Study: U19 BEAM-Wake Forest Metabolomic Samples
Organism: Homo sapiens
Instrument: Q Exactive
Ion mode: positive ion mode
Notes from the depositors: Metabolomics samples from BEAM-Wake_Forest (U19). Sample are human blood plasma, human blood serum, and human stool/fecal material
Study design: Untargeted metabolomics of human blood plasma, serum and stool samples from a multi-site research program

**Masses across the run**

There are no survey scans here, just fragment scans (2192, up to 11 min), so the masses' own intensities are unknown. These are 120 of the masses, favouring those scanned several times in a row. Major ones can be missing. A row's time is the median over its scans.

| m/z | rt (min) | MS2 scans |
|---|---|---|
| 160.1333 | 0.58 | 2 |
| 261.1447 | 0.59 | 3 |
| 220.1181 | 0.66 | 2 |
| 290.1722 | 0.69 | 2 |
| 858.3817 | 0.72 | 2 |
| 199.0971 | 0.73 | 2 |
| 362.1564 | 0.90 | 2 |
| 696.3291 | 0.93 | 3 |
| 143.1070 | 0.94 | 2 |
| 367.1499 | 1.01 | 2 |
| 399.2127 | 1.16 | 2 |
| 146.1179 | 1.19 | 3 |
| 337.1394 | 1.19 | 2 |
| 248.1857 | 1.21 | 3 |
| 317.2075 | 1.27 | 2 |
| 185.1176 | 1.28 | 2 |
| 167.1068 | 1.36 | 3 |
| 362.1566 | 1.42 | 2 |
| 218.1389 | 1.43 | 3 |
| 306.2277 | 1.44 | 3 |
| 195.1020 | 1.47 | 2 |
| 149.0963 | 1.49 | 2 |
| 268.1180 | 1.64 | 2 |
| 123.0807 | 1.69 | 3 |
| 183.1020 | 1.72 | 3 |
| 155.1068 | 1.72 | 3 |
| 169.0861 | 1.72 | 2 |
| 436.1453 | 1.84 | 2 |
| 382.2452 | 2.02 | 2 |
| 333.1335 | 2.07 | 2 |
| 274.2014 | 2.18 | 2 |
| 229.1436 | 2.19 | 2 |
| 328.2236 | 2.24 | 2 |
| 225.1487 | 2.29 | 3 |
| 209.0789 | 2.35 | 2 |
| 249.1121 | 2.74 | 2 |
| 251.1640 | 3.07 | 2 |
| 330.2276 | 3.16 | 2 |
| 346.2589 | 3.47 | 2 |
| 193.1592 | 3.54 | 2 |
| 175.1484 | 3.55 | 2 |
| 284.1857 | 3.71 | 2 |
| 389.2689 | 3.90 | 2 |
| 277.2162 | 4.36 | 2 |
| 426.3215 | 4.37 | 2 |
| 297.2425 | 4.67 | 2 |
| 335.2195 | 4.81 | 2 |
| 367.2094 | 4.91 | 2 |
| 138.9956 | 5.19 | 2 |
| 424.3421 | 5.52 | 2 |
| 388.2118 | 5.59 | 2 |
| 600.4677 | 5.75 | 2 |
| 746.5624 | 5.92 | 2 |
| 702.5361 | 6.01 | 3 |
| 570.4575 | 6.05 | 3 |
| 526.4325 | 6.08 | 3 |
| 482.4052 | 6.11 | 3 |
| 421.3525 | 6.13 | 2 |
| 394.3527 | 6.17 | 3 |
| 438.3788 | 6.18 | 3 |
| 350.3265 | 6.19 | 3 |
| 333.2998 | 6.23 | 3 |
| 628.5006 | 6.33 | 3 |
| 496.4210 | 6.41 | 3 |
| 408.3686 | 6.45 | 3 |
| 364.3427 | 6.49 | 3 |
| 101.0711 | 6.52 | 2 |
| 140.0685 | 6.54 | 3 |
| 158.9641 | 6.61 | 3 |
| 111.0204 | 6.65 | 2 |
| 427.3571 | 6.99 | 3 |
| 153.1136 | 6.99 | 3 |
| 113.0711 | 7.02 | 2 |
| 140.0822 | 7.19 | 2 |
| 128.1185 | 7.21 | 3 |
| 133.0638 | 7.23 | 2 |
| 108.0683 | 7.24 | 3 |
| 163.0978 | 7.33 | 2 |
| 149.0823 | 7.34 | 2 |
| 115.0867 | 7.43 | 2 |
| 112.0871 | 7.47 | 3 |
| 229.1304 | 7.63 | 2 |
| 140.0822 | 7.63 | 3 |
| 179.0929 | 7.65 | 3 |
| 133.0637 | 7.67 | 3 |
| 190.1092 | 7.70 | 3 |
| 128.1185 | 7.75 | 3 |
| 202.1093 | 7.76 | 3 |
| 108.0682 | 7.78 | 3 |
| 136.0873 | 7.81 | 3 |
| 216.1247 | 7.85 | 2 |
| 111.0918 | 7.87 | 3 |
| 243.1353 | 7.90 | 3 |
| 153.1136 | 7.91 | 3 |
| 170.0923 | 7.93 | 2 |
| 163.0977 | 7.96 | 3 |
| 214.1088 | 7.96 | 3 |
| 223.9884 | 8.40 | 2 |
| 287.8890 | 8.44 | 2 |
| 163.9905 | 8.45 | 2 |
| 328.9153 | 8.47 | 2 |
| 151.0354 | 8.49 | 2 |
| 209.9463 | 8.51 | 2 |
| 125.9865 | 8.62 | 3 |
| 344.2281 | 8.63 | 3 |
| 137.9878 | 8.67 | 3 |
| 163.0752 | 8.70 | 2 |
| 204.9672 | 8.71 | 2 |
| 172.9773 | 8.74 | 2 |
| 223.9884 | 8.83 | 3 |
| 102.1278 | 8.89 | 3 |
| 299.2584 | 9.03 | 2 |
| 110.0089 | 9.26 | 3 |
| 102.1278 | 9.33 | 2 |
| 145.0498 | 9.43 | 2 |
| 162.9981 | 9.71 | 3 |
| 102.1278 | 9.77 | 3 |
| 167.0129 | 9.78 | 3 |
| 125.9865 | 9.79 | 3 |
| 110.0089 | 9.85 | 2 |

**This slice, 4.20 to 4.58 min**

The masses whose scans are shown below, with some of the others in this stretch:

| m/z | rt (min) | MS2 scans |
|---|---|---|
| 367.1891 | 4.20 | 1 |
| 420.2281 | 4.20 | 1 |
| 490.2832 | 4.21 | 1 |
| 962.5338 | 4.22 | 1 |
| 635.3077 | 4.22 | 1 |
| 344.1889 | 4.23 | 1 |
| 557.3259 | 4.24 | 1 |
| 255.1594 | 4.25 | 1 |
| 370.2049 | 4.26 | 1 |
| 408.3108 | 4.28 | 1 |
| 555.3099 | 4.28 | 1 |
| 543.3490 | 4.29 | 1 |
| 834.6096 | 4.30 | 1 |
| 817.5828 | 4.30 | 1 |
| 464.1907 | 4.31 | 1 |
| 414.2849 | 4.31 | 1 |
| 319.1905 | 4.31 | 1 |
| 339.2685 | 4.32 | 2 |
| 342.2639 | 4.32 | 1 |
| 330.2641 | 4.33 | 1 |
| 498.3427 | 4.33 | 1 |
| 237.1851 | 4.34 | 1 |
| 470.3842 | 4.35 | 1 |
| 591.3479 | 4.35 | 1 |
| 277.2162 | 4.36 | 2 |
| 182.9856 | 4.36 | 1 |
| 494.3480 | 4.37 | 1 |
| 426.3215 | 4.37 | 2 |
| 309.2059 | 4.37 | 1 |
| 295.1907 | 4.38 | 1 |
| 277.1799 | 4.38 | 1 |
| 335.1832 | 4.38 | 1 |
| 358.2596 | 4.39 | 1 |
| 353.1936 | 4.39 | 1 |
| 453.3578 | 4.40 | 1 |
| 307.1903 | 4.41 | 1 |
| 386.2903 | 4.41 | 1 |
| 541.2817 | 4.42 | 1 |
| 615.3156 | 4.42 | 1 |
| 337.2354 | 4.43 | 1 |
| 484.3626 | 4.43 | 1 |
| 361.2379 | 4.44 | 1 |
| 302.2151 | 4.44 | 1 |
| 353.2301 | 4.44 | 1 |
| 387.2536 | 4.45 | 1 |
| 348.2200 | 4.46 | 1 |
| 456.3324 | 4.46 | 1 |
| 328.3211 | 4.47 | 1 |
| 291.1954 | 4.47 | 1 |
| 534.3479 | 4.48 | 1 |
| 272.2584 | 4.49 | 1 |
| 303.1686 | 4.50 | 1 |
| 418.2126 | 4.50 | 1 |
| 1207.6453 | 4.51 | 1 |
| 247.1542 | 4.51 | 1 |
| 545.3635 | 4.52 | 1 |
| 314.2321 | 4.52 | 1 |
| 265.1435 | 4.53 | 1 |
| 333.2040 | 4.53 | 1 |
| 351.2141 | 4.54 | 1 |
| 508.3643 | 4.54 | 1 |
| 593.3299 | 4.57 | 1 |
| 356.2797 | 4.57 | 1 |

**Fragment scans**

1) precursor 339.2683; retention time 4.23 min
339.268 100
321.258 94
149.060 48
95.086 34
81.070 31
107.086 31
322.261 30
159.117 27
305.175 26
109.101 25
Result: Fragment formulas: 321.258 C24H33+, 159.117 C12H15+, 109.101 C8H13+, 107.086 C8H11+, 95.086 C7H11+, 81.070 C6H9+. Best ion formula, uncertain: C24H35O+. (p = 0.57)

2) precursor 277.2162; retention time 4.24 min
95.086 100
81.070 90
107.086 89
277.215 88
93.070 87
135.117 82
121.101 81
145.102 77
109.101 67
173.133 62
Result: Assigned ions: 135.117 C10H15+, 121.101 C9H13+, 107.086 C8H11+, 95.086 C7H11+, 93.070 C7H9+, 81.070 C6H9+. The ion is C18H29O2+. (p = 1.00)

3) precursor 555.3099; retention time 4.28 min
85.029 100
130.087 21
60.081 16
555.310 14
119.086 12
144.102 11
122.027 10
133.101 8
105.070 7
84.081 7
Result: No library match. Tentative formulas, best first: C28H47N2O7S+, score 0.62. By mass alone: 144.102 C7H14NO2+, 130.087 C6H12NO2+, 119.086 C9H11+, 85.029 C4H5O2+, 60.081 C3H10N+. Commonly read as 85.029 (the acylcarnitine marker), though other structures fit.

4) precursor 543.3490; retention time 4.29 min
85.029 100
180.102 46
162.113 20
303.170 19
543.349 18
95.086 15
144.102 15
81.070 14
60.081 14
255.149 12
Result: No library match. Tentative formulas, best first: C24H51N2O11+, score 0.12. By mass alone: 162.113 C7H16NO3+, 144.102 C7H14NO2+, 95.086 C7H11+, 85.029 C4H5O2+, 81.070 C6H9+. Commonly read as 85.029 (the acylcarnitine marker), though other structures fit.

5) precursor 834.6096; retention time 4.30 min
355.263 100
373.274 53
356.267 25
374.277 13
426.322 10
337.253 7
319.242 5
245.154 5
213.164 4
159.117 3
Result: The ion is C48H84NO10+. (p = 0.95)

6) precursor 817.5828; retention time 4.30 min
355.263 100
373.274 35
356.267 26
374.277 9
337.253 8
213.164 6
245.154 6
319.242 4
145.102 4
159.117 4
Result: The ion is C48H81O10+. (p = 1.00) Class: Steroids and steroid derivatives.

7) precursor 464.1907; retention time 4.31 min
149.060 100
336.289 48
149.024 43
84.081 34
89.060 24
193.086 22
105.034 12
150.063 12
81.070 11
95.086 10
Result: The ion is C23H30NO9+. (p = 0.91) Class: Benzene and substituted derivatives. This scan alone may not settle the call.

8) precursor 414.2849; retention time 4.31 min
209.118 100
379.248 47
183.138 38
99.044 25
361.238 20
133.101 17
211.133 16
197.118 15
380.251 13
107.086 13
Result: C22H40NO6+; most likely C22H36O6 as [M+NH4]+. No structure assigned. (p = 0.96)

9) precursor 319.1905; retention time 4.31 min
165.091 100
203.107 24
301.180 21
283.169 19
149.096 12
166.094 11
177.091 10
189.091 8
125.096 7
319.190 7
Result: The ion is C19H27O4+. (p = 1.00)

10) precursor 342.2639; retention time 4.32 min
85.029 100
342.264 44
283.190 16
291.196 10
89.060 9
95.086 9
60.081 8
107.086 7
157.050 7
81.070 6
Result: Level 3: CAR 12:1 | C19H35NO4 | [M+H]+. Double-bond position and branching are not determined.

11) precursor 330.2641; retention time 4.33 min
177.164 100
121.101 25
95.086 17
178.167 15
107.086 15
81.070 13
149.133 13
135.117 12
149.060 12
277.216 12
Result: Fragment formulas: 177.164 C13H21+, 121.101 C9H13+, 107.086 C8H11+, 95.086 C7H11+. C18H36NO4+; most likely C18H32O4 as [M+NH4]+. No structure assigned. (p = 0.95)

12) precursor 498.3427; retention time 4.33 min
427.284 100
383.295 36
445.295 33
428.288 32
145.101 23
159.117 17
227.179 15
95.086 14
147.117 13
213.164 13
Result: C27H48NO7+; most likely C27H44O7 as [M+NH4]+. No structure assigned. (p = 0.98). Class: Steroids and steroid derivatives.
Ranked candidates for C27H44O7 [M+NH4]+:
- CC(CCCC(C(=O)O)C(=O)O)C1CCC2C3C(O)CC4CC(O)CCC4(C)C3CC(O)C12C (in silico): 0.13
- none of these: 0.87

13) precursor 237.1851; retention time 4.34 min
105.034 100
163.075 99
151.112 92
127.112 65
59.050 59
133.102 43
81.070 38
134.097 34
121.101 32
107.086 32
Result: C15H25O2+; most likely C15H24O2 as [M+H]+. No structure assigned. (p = 0.93)

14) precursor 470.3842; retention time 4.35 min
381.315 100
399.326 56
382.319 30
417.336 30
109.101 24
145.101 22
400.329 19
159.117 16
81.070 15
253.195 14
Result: C27H52NO5+; most likely C27H48O5 as [M+NH4]+. No structure assigned. (p = 0.99). Class: Steroids and steroid derivatives.
Ranked candidates for C27H48O5 [M+NH4]+:
- 5beta-Bufol, CC(CCCC(C)(O)CO)C1CCC2C3C(O)CC4CC(O)CCC4(C)C3CC(O)C12C: 0.14
- 5b-Cholestane-3a,7a,12a,24,25-pentol, CC(CCC(O)C(C)(C)O)C1CCC2C3C(O)CC4CC(O)CCC4(C)C3CC(O)C12C: 0.08
- 5b-Cholestane-3a,7a,12a,23R,25-pentol, CC(CC(O)CC(C)(C)O)C1CCC2C3C(O)CC4CC(O)CCC4(C)C3CC(O)C12C: 0.05
- 5beta-cholestane-3alpha,7alpha,12alpha,24,26-pentol, CC(CO)C(O)CCC(C)C1CCC2C3C(O)CC4CC(O)CCC4(C)C3CC(O)C12C: 0.04
- none of these: 0.69

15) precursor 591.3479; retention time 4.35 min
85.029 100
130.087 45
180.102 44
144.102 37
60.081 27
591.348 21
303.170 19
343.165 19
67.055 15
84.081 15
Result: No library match. Tentative formulas, best first: C28H51N2O11+, score 0.18. By mass alone: 144.102 C7H14NO2+, 130.087 C6H12NO2+, 85.029 C4H5O2+, 67.055 C5H7+, 60.081 C3H10N+. Commonly read as 85.029 (the acylcarnitine marker), though other structures fit.

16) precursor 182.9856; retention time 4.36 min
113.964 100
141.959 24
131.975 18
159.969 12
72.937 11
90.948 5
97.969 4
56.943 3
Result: Reads as inorganic or metal-containing ion. (p = 0.80)

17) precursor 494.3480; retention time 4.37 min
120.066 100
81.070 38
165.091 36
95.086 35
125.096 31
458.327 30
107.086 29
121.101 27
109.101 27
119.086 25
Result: [M+H]+ of C28H47NO6; probably Thr-UDCA, CC(O)C(NC(=O)CCC(C)C1CCC2C3C(O)CC4CC(O)CCC4(C)C3CCC12C)C(=O)O or a near isomer. (p = 0.77) Class: Steroids and steroid derivatives.

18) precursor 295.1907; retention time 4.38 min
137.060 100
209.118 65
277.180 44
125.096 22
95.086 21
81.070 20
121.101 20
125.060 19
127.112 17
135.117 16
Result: The ion is C17H27O4+. (p = 0.99)

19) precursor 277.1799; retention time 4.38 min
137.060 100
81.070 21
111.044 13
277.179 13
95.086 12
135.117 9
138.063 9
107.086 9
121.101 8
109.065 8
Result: Assigned ions: 137.060 C8H9O2+, 111.044 C6H7O2+, 81.070 C6H9+. The ion is C17H25O3+. (p = 1.00)

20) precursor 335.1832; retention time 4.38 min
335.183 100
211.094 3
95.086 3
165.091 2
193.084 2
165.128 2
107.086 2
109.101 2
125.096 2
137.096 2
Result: Best ion formula, uncertain: C17H28NaO5+. (p = 0.84)

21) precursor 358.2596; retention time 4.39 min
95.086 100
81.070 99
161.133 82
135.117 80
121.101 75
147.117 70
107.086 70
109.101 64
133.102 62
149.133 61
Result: C19H36NO5+; most likely C19H32O5 as [M+NH4]+. No structure assigned. This scan alone may not settle the call. (p = 0.91).
Ranked candidates for C19H32O5 [M+NH4]+:
- COC(=O)CCCCCCCCCCC1(OC)OC(=O)C(C)=C1C: 0.34
- none of these: 0.66

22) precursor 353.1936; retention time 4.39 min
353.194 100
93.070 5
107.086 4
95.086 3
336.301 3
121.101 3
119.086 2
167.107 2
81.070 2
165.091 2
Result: C17H30NaO6+; most likely C17H30O6 as [M+Na]+. No structure assigned. Another ion of the same compound would help confirm this. (p = 0.78)

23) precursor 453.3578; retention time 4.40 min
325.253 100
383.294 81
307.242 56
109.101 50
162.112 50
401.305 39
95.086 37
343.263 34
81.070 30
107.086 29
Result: Comes out with scan 14, and the two masses fit one molecule, C27H48O5, as [M+NH4]+ there and [M+H]+ here. That would make the ion C27H49O5+.

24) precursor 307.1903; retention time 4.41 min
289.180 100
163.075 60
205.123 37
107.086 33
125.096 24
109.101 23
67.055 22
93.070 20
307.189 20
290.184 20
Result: Peaks explained: 289.180 C18H25O3+, 205.123 C13H17O2+, 163.075 C10H11O2+, 125.096 C8H13O+, 109.101 C8H13+, 107.086 C8H11+. Tentatively the lipid FA 18:5;O2 (C18H26O4, [M+H]+). (p = 0.67)

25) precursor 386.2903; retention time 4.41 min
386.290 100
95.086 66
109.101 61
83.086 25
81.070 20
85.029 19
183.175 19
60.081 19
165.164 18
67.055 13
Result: Peaks explained: 109.101 C8H13+, 95.086 C7H11+, 83.086 C6H11+, 81.070 C6H9+. C21H40NO5+; most likely C21H39NO5 as [M+H]+. No structure assigned. (p = 0.83)

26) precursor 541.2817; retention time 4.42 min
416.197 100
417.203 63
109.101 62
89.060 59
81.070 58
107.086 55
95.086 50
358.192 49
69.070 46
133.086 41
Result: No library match. No formula scored well. By mass alone: 109.101 C8H13+, 107.086 C8H11+, 95.086 C7H11+, 89.060 C4H9O2+, 81.070 C6H9+. Commonly read as 89.060 (polyethylene glycol unit), though other structures fit.

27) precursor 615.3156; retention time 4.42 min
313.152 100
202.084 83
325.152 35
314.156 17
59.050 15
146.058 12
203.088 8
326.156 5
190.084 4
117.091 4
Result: [M+Na]+ of C33H44N4O6, probably Urobilinogen, CCC1=C(C)C(Cc2[nH]c(Cc3[nH]c(CC4NC(=O)C(C)=C4CC)c(C)c3CCC(=O)O)c(CCC(=O)O)c2C)NC1=O. (p = 0.73). Class: Tetrapyrroles and derivatives.
Ranked candidates for C33H44N4O6 [M+Na]+:
- Urobilinogen, CCC1=C(C)C(Cc2[nH]c(Cc3[nH]c(CC4NC(=O)C(C)=C4CC)c(C)c3CCC(=O)O)c(CCC(=O)O)c2C)NC1=O: 0.73
- CCC1=C(C)C(Cc2[nH]c(Cc3[nH]c(CC4NC(=O)C(CC)=C4C)c(C)c3CCC(=O)O)c(CCC(=O)O)c2C)NC1=O: 0.08
- none of these: 0.19

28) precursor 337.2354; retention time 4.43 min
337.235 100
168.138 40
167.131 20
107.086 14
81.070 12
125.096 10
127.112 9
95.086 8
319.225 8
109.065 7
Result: Assigned product ions: 125.096 C8H13O+, 107.086 C8H11+, 81.070 C6H9+. Best ion formula, uncertain: C18H34NaO4+. (p = 0.56)

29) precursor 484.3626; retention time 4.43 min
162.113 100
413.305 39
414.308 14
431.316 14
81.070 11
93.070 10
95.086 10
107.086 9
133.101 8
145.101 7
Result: Best ion formula, uncertain: C27H50NO6+. (p = 0.83) Class: Steroids and steroid derivatives.

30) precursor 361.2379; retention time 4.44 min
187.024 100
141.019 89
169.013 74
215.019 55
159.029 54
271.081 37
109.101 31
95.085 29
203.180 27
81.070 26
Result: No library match. No formula scored well. By mass alone: 159.029 C6H7O5+, 141.019 C6H5O4+, 109.101 C8H13+, 95.085 C7H11+, 81.070 C6H9+.

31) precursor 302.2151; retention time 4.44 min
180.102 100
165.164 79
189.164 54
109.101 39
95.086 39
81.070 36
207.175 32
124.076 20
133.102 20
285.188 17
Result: Best ion formula, uncertain: C16H32NO2S+. This scan alone may not settle the call. (p = 0.79)

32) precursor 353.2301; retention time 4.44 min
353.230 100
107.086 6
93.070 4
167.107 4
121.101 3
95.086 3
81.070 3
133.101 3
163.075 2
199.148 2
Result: Tentatively the lipid FA 18:1;O3 (C18H34O5, [M+Na]+). This scan alone may not settle the call. (p = 0.55)

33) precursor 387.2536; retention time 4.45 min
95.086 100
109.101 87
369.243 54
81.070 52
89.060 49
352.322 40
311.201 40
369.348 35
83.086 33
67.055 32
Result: Assigned ions: 369.243 C24H33O3+, 109.101 C8H13+, 95.086 C7H11+, 81.070 C6H9+. The ion is C24H35O4+. (p = 1.00).
Ranked candidates for C24H34O4 [M+H]+:
- Bufalin, CC12CCC(O)CC1CCC1C2CCC2(C)C(c3ccc(=O)oc3)CCC12O: 0.19
- none of these: 0.81

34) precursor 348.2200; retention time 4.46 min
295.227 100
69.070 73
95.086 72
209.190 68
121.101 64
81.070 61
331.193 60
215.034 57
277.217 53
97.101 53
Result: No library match. No formula scored well. Mass differences fit NH3 to 331.193. By mass alone: 121.101 C9H13+, 97.101 C7H13+, 95.086 C7H11+, 81.070 C6H9+, 69.070 C5H9+.

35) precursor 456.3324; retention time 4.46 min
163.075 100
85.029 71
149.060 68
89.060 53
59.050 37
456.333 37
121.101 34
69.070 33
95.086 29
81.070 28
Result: Lipid: CAR 18:2;O2 (C25H45NO6, [M+H]+). Only the carbons, unsaturation and extra oxygens of the chain are known.

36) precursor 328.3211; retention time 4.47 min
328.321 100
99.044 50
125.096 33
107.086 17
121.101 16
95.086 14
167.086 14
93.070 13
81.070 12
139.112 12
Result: Best ion formula, uncertain: C20H42NO2+. (p = 0.63)

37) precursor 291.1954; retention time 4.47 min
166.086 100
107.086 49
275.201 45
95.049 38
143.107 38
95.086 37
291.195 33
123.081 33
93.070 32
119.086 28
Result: The ion is C18H27O3+. (p = 1.00)

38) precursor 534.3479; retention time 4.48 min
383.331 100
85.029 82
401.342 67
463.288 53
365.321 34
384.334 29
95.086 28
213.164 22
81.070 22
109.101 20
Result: C27H52NO7S+; most likely C27H48O7S as [M+NH4]+. No structure assigned. (p = 0.95). Class: Steroids and steroid derivatives.
Ranked candidates for C27H48O7S [M+NH4]+:
- CC(CCCC(C)C1CCC2C3C(O)CC4CC(O)CCC4(C)C3CC(O)C12C)COS(=O)(=O)O (in silico): 0.13
- none of these: 0.87

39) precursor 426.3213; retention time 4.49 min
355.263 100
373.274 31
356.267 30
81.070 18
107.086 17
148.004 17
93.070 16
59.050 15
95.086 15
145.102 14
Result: C24H44NO5+; most likely C24H40O5 as [M+NH4]+. No structure assigned. (p = 0.98). Class: Steroids and steroid derivatives.
Ranked candidates for C24H40O5 [M+NH4]+:
- avicholic acid, CC(CCC(=O)O)C1C(O)CC2C3C(O)CC4CC(O)CCC4(C)C3CCC21C: 0.07
- CC(CCC(=O)O)C1CC(O)C2C3CCC4CC(O)CCC4(C)C3C(O)CC12C: 0.06
- CC(CCC(=O)O)C1CCC2C3C(CCC12C)C1(C)CCC(O)CC1CC3(O)O: 0.05
- CC(CCC(=O)O)C1C(O)CC2C3C(O)CC4CCCCC4(C)C3CC(O)C21C: 0.05
- CC(CCC(=O)O)C1CCC2C3C(O)CC4CC(O)CCC4(C)C3C(O)CC12C: 0.05
- none of these: 0.72

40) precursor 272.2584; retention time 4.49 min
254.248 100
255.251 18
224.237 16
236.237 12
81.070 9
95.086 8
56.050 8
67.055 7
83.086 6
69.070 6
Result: Level 3: related to SPB 17:1;O2, with -CH2 (-14.0157 Da). Likely C16H33NO2, observed as [M+H]+. Probably one CH2 fewer (demethylated form or lower homolog); the site is not known. Treat the relationship as a lead only.

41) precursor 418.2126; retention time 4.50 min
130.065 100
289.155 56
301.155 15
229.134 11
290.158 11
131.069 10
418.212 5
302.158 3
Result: C25H28N3O3+; most likely C25H27N3O3 as [M+H]+. No structure assigned. (p = 0.89)

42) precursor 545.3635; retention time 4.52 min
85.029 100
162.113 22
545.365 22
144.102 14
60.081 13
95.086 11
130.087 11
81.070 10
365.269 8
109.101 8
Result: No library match. No formula scored well. By mass alone: 162.113 C7H16NO3+, 144.102 C7H14NO2+, 95.086 C7H11+, 85.029 C4H5O2+, 60.081 C3H10N+. Commonly read as 85.029 (the acylcarnitine marker), though other structures fit.

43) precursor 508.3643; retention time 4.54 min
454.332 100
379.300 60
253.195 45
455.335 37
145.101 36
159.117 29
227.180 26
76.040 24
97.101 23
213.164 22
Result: Fragment formulas: 454.332 C29H44NO3+, 379.300 C27H39O+, 253.195 C19H25+. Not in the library, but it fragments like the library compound (CC(CCCNCC(=O)O)C1CCC2C3C(O)CC4CC(O)CCC4(C)C3CC(O)C12C) offset by +56.0262 = +C3H4O. Likely C29H49NO6, observed as [M+H]+. The scaffold is a hypothesis.

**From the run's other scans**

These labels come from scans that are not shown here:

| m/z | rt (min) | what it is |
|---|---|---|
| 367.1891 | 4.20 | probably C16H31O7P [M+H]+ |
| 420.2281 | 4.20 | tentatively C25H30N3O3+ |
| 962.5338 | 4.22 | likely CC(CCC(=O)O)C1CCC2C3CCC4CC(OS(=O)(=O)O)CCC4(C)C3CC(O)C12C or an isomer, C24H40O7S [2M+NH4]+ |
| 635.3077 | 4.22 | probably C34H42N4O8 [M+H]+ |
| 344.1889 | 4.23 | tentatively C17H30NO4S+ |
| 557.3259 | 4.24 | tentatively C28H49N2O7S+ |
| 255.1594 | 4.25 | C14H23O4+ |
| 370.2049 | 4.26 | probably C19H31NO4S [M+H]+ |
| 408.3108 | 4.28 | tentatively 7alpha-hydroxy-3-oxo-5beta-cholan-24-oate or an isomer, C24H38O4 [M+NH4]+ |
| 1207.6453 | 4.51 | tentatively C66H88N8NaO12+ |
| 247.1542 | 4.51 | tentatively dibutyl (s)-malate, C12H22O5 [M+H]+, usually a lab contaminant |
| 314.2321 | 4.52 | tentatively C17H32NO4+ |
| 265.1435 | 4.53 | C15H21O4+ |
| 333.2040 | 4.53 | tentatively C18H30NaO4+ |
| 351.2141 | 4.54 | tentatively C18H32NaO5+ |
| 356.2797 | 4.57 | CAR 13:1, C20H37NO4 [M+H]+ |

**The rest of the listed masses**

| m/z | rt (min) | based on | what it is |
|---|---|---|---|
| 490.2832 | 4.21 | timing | probably [M+NH4]+ of the molecule that gives 962.5338 (C24H40O7S) |
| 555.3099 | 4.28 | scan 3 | unlabelled |
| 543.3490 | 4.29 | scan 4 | unlabelled |
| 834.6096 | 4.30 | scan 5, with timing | probably [2M+NH4]+ of the molecule that gives 426.3215 (C24H40O5) |
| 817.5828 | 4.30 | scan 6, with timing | probably [2M+H]+ of the molecule that gives 426.3215 (C24H40O5) |
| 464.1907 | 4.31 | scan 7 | probably C23H30NO9+ |
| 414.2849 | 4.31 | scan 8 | probably C22H36O6 [M+NH4]+ |
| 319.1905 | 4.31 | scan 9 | C19H27O4+ |
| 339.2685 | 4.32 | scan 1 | tentatively C24H35O+ |
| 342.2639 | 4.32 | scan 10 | CAR 12:1, C19H35NO4 [M+H]+ |
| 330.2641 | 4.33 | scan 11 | probably C18H32O4 [M+NH4]+ |
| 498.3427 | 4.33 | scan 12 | probably C27H44O7 [M+NH4]+ |
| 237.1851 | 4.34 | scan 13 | probably C15H24O2 [M+H]+ |
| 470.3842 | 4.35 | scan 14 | probably C27H48O5 [M+NH4]+ |
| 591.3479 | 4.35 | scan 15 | unlabelled |
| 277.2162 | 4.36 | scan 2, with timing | probably [M+H-2H2O]+ of the molecule that gives 330.2641 (C18H32O4) |
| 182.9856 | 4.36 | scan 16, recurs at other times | probably an inorganic or metal-containing ion (perhaps background, or a peak's tail) |
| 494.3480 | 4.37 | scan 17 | likely Thr-UDCA or an isomer, C28H47NO6 [M+H]+ |
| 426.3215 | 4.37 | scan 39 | probably C24H40O5 [M+NH4]+ |
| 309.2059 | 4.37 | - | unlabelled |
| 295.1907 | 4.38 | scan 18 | C17H27O4+ |
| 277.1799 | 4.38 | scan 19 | C17H25O3+ |
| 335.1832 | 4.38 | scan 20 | tentatively C17H28NaO5+ |
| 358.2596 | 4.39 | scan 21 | probably C19H32O5 [M+NH4]+ |
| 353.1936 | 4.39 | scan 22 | probably C17H30O6 [M+Na]+ |
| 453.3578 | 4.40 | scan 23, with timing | probably [M+H]+ of the molecule that gives 470.3842 (C27H48O5) |
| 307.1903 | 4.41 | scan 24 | tentatively FA 18:5;O2, C18H26O4 [M+H]+ |
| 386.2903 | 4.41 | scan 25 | probably C21H39NO5 [M+H]+ |
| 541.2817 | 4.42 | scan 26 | unlabelled |
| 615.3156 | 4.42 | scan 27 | likely Urobilinogen, C33H44N4O6 [M+Na]+ |
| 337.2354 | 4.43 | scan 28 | tentatively C18H34NaO4+ |
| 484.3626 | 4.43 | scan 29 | tentatively C27H50NO6+ |
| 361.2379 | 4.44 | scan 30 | unlabelled |
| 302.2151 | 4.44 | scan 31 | tentatively C16H32NO2S+ |
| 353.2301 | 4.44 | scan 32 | tentatively FA 18:1;O3, C18H34O5 [M+Na]+ |
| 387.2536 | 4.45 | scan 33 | C24H35O4+ |
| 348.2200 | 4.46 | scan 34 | unlabelled |
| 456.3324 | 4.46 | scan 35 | CAR 18:2;O2, C25H45NO6 [M+H]+ |
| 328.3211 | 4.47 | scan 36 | tentatively C20H42NO2+ |
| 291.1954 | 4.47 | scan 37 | C18H27O3+ |
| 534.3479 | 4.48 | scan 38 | probably C27H48O7S [M+NH4]+ |
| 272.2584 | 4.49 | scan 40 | probably C16H33NO2 [M+H]+ |
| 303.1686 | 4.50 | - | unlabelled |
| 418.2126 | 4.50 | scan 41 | probably C25H27N3O3 [M+H]+ |
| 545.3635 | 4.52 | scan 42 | unlabelled |
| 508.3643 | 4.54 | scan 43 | probably C29H49NO6 [M+H]+ |
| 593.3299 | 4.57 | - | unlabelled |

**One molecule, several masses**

- At 4.22 min, 2 masses probably come from one molecule, likely CC(CCC(=O)O)C1CCC2C3CCC4CC(OS(=O)(=O)O)CCC4(C)C3CC(O)C12C or an isomer (C24H40O7S): 962.5338 [2M+NH4]+ and 490.2832 [M+NH4]+.
- At 4.33 min, 2 masses probably come from one molecule, C18H32O4: 330.2641 [M+NH4]+ and 277.2162 [M+H-2H2O]+.
- At 4.35 min, 2 masses probably come from one molecule, C27H48O5: 470.3842 [M+NH4]+ and 453.3578 [M+H]+.
- At 4.37 min, 3 masses probably come from one molecule, C24H40O5: 426.3215 [M+NH4]+, 817.5828 [2M+H]+ and 834.6096 [2M+NH4]+.